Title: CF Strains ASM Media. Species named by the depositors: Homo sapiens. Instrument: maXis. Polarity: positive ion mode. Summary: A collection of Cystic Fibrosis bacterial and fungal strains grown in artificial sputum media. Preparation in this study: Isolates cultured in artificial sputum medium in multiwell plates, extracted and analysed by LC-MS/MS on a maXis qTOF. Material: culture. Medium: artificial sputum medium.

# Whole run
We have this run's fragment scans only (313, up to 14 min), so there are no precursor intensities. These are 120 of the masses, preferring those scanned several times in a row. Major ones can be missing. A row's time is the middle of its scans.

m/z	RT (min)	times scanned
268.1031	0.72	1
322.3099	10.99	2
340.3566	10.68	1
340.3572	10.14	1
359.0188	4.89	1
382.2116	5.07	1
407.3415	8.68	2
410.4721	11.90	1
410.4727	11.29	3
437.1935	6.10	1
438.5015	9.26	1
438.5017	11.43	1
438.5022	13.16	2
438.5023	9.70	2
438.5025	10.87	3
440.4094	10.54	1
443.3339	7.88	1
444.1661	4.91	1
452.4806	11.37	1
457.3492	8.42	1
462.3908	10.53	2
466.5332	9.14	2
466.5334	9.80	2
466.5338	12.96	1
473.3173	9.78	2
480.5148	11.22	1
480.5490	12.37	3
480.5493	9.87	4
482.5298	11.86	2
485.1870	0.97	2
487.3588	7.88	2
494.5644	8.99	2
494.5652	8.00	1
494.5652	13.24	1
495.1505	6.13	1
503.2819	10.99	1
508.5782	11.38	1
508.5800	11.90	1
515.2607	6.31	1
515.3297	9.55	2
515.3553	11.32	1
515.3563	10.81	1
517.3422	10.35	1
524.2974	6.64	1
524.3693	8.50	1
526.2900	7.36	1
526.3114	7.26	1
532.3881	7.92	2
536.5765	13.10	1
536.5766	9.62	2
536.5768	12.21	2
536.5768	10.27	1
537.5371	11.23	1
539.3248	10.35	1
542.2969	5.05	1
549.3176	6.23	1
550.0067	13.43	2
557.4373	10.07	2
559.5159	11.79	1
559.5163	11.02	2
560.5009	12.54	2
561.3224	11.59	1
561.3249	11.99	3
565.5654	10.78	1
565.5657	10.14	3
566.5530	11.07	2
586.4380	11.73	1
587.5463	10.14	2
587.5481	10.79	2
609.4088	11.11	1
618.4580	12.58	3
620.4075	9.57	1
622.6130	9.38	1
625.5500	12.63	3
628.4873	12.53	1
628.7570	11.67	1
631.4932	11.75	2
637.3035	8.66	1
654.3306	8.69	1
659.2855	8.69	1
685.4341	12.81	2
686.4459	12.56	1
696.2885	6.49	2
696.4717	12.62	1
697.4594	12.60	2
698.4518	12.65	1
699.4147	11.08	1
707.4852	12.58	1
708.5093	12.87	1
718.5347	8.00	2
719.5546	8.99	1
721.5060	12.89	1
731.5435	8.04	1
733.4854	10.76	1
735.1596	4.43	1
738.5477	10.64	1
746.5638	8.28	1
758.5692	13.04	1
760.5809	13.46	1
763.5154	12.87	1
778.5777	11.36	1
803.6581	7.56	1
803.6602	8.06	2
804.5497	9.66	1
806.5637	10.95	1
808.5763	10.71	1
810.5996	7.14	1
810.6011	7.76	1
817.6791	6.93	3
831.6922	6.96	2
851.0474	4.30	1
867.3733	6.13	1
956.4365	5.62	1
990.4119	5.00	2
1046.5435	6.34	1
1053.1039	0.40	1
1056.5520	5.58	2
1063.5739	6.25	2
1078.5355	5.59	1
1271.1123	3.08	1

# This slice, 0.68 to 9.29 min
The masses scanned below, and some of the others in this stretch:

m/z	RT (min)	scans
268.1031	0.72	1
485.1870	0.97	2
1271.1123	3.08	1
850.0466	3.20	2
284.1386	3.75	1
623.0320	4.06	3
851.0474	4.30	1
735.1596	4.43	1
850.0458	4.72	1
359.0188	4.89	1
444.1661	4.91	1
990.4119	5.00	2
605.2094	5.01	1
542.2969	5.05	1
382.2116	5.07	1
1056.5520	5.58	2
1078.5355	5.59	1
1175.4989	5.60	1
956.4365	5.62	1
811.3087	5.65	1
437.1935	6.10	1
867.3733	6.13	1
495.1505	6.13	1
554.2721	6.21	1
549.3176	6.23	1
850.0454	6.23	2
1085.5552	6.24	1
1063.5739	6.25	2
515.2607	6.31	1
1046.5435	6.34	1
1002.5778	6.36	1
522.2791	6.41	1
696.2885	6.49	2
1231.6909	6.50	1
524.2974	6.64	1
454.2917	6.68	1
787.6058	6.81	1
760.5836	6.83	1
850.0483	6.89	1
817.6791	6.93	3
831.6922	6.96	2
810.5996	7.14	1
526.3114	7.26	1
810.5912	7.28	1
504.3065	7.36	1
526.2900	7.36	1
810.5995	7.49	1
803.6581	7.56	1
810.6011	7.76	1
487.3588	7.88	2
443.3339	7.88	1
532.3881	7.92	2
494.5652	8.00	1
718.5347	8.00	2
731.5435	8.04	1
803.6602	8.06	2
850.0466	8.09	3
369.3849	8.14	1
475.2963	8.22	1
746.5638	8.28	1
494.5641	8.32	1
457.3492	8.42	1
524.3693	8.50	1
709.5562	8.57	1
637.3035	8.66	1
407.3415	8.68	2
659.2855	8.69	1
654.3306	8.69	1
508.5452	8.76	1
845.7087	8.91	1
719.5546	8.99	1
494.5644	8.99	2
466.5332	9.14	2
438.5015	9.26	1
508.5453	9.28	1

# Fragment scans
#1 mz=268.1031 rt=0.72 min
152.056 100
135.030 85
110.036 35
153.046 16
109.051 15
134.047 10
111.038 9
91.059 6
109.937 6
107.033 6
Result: Neutral formula C10H13N5O4 ([M+H]+); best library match 2'-Deoxyguanosine, SMILES Nc1nc2c(ncn2C2CC(O)C(CO)O2)c(=O)[nH]1. Belongs to Nucleosides, nucleotides, and analogues > Purine nucleosides.
Peak assignments:
107.033 C3H7O4+
110.036 C4H4N3O+
135.030 C5H3N4O+
152.056 C5H6N5O+ protonated guanine

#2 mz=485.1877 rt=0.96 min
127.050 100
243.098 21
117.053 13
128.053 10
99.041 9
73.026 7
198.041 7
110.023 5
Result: Best ion formula, uncertain: C20H29N4O10+. A better scan would help confirm this.
Peak assignments:
110.023 C5H4NO2+
127.050 C5H7N2O2+
198.041 C8H8NO5+
243.098 C10H15N2O5+

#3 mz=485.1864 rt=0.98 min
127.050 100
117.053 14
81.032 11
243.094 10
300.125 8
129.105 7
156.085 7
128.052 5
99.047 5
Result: Best ion formula, uncertain: C20H29N4O10+.
Peak assignments:
127.050 C5H7N2O2+
243.094 C5H15N4O7+
300.125 C17H18NO4+

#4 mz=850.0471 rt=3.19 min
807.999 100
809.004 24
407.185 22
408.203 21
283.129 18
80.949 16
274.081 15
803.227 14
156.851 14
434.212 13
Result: Mass differences fit C3H6 to 807.999.

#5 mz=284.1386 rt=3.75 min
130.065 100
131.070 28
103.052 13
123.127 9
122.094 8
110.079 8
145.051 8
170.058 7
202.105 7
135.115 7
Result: Ion C16H18N3O2+, likely [M+H]+ of C16H17N3O2; structure open.
Candidates for C16H17N3O2 [M+H]+, with the chance of each:
24% cyclo(L-Trp-L-Pro), O=C1NC(Cc2c[nH]c3ccccc23)C(=O)N2CCCC12
4% CC=C1NC(=O)C(Cc2c[nH]c3ccccc23)N(C)C1=O
72% not listed
Peak assignments:
130.065 C9H8N+

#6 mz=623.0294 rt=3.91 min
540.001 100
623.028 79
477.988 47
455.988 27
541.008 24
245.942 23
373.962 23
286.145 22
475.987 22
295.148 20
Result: Unknown.

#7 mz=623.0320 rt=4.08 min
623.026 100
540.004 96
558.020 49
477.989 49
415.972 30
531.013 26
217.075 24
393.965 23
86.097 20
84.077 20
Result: Small ions: 86.097 C5H12N+.

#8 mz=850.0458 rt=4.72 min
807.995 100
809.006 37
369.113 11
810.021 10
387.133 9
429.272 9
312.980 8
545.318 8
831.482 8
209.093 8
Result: Mass differences fit C3H6 to 807.995.

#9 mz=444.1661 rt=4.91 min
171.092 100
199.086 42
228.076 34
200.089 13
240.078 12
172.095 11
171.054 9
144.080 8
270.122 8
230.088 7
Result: Formula C24H21N5O4, ion [M+H]+. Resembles BRD-K35234321-001-01-9 (CC1C(=O)N2c3ccccc3C3(O)CC4C(=O)NC(C)(c5nc6ccccc6c(=O)n54)N1C23) but not peak for peak; possibly an isomer. (Organoheterocyclic compounds > Diazanaphthalenes).
Peak assignments:
144.080 C10H10N+
171.054 C10H7N2O+
171.092 C11H11N2+
199.086 C12H11N2O+
228.076 C12H10N3O2+
240.078 C13H10N3O2+

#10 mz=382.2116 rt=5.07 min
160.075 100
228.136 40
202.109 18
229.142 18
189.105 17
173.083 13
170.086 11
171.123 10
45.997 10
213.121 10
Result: Ion C22H28N3O3+, likely [M+H]+ of C22H27N3O3; structure open.
Candidates for C22H27N3O3 [M+H]+, with the chance of each:
18% tryprostatin A, COc1ccc2c(CC3N=C(O)C4CCCN4C3=O)c(CC=C(C)C)[nH]c2c1
82% not listed
Peak assignments:
160.075 C10H10NO+
228.136 C10H18N3O3+

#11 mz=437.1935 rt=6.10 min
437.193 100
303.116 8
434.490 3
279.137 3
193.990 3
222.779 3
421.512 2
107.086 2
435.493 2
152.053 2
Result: Best ion formula, uncertain: C24H30NaO6+. A better scan would help confirm this.

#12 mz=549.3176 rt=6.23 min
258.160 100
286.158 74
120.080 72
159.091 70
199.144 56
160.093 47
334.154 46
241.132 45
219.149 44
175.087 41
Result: Unassigned.

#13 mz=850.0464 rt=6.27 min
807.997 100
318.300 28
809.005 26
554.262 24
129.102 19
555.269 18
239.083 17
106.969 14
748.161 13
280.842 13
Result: Mass differences fit C3H6 to 807.997.

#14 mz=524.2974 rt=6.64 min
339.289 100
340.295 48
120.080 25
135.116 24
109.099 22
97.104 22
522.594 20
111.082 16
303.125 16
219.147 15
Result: Tentatively the lipid LPS 18:1 (C24H46NO9P, [M+H]+).
Peak assignments:
120.080 C8H10N+
135.116 C10H15+
339.289 C21H39O3+

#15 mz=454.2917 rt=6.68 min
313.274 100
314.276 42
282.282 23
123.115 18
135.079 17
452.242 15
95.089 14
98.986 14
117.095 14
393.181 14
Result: The ion is C21H45NO7P+. Likely class: Glycerophospholipids.
Peak assignments:
313.274 C19H37O3+

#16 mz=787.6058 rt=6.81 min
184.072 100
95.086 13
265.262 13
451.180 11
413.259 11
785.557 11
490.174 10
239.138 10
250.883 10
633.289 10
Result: Best ion formula, uncertain: C44H85NO8P+. The selected precursor is its M+1 isotope peak.

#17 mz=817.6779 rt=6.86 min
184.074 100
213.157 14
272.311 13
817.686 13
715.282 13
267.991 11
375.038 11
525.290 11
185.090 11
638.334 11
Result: Likely the lipid PC O-38:2 (C46H90NO7P, [M+NH4]+).

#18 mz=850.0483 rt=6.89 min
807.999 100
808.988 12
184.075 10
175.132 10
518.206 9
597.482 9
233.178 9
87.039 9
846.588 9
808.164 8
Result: Mass differences fit C3H6 to 807.999.

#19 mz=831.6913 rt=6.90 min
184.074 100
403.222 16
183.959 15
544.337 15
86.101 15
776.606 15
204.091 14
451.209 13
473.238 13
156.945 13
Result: Best ion formula, uncertain: C47H96N2O7P+. A better scan would help confirm this.

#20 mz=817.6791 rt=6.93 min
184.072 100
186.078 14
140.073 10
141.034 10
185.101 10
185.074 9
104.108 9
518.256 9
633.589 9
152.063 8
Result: Likely the lipid PC O-38:2 (C46H90NO7P, [M+NH4]+).
Peak assignments:
104.108 C5H14NO+
184.072 C5H15NO4P+
633.589 C40H77N2O3+

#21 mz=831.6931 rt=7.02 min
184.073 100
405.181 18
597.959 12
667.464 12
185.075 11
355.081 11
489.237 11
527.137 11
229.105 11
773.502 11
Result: Tentatively the lipid SM 42:0;O4 (C47H97N2O8P, [M+H-H2O]+).

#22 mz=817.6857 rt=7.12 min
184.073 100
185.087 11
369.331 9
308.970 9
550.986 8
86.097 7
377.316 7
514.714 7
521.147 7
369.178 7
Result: Tentatively the lipid PC O-38:2 (C46H90NO7P, [M+NH4]+). A better scan would help confirm this.
Peak assignments:
86.097 C5H12N+
184.073 C5H15NO4P+

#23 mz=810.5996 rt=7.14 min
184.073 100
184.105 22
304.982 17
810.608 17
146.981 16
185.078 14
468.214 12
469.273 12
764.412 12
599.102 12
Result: Likely the lipid PC 38:4 (C46H84NO8P, [M+H]+).

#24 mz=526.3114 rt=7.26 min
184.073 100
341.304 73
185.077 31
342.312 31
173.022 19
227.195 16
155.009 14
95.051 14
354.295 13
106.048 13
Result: Tentatively the lipid LPS 18:0 (C24H48NO9P, [M+H]+).
Peak assignments:
184.073 C5H15NO4P+
341.304 C21H41O3+

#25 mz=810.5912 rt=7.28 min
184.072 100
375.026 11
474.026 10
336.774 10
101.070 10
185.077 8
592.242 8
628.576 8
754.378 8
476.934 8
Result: Best ion formula, uncertain: C44H86NNaO8P+. This ion alone may not settle the call.

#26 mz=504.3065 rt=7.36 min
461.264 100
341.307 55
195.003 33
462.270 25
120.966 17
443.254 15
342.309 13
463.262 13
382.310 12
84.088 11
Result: Likely the lipid LPE 18:0 (C23H48NO7P, [M+Na]+).
Peak assignments:
195.003 C3H9NaO6P+
341.307 C21H41O3+
382.310 C19H45NO4P+
443.254 C21H41NaO6P+ (C2H7NO lost)
461.264 C21H43NaO7P+ (C2H5N lost)

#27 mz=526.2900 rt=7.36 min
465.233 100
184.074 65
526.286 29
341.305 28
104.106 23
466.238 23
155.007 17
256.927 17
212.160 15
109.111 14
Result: Elutes with scan 26, and the two masses fit one molecule, C23H48NO7P, as [M+Na]+ there and [M+2Na-H]+ here. Without that clue: Small ions: 104.106 C5H14NO+.

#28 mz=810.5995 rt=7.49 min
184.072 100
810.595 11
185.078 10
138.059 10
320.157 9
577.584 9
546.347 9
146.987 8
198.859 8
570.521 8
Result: Likely the lipid PC 38:4 (C46H84NO8P, [M+H]+).
Peak assignments:
184.072 C5H15NO4P+
810.595 precursor

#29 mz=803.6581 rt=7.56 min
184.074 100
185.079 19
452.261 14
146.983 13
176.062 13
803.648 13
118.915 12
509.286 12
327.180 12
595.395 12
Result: Best ion formula, uncertain: C45H92N2O7P+. A better scan would help confirm this.
Peak assignments:
146.983 C4H4O4P+

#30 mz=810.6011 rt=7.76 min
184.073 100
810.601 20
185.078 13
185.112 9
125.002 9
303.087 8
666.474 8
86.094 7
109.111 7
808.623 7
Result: Likely the lipid PC 38:4 (C46H84NO8P, [M+H]+).
Peak assignments:
184.073 C5H15NO4P+
810.601 precursor

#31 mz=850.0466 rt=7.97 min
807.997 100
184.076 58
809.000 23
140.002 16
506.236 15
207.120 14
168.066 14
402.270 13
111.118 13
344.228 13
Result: Mass differences fit C3H6 to 807.997. Small ions: 111.118 C8H15+.

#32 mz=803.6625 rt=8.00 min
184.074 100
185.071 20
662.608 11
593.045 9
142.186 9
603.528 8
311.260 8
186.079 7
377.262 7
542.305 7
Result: Best ion formula, uncertain: C45H92N2O7P+.
Peak assignments:
184.074 C5H15NO4P+
662.608 C42H80NO4+

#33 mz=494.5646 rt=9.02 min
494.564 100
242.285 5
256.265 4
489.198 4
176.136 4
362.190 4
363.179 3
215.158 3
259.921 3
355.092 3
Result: Best ion formula, uncertain: C34H72N+. A better scan would help confirm this.

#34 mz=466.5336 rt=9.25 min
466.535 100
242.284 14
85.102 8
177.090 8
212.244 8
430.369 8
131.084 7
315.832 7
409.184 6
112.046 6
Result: Best ion formula, uncertain: C32H68N+.

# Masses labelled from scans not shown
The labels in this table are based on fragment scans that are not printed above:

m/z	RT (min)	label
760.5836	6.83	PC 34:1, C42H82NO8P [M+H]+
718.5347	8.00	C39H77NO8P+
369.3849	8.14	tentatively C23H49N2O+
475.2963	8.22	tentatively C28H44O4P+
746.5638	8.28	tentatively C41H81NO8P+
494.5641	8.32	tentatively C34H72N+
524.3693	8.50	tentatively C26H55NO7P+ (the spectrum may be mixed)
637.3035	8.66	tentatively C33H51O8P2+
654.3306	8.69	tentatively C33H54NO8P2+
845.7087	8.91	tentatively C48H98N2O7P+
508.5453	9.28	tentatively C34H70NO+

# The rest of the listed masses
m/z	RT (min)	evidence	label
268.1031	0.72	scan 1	putatively 2'-Deoxyguanosine, C10H13N5O4 [M+H]+
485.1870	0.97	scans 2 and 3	tentatively C20H29N4O10+
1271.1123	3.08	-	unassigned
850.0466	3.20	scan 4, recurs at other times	unassigned (perhaps background, or a peak's tail)
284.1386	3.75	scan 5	probably C16H17N3O2 [M+H]+
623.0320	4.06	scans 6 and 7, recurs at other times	unassigned (perhaps background, or a peak's tail)
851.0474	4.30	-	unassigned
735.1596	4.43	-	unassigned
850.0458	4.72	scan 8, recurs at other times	unassigned (perhaps background, or a peak's tail)
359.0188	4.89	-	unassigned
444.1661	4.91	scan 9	tentatively BRD-K35234321-001-01-9 or an isomer, C24H21N5O4 [M+H]+
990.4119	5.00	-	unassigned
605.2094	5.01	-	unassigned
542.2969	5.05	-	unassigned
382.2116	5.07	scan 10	probably C22H27N3O3 [M+H]+
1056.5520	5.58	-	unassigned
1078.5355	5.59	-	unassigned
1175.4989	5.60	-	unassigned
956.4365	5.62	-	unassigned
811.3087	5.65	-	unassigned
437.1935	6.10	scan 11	tentatively C24H30NaO6+
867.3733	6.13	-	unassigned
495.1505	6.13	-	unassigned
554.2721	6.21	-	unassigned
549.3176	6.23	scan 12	unassigned
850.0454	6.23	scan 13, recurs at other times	unassigned (perhaps background, or a peak's tail)
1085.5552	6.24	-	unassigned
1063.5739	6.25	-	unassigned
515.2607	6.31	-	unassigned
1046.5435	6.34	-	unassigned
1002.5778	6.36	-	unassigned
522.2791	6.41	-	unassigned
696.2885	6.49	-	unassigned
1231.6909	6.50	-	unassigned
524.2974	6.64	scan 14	tentatively LPS 18:1, C24H46NO9P [M+H]+
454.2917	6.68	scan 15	C21H45NO7P+
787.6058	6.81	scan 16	perhaps an isotope peak of C44H85NO8P+
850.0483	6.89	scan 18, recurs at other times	unassigned (perhaps background, or a peak's tail)
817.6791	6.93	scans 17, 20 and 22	likely PC O-38:2, C46H90NO7P [M+NH4]+
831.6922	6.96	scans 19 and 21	tentatively SM 42:0;O4, C47H97N2O8P [M+H-H2O]+
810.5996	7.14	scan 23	likely PC 38:4, C46H84NO8P [M+H]+
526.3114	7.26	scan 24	tentatively LPS 18:0, C24H48NO9P [M+H]+
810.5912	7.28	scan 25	tentatively C44H86NNaO8P+
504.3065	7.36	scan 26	likely LPE 18:0, C23H48NO7P [M+Na]+
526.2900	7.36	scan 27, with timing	probably [M+2Na-H]+ of the molecule that gives 504.3065 (likely LPE 18:0)
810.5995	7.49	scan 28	likely PC 38:4, C46H84NO8P [M+H]+
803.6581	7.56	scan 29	tentatively C45H92N2O7P+
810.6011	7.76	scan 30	likely PC 38:4, C46H84NO8P [M+H]+
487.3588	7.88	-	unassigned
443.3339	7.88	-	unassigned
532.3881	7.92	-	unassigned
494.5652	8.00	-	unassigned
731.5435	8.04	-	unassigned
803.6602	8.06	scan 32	tentatively C45H92N2O7P+
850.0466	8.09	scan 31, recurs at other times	unassigned (perhaps background, or a peak's tail)
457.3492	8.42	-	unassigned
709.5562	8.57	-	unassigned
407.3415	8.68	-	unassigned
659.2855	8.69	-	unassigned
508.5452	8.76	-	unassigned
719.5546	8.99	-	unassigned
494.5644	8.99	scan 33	tentatively C34H72N+
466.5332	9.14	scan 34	tentatively C32H68N+
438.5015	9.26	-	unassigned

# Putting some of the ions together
- At 7.36 min, 2 masses probably come from one molecule, likely LPE 18:0 (C23H48NO7P): 504.3065 [M+Na]+ and 526.2900 [M+2Na-H]+.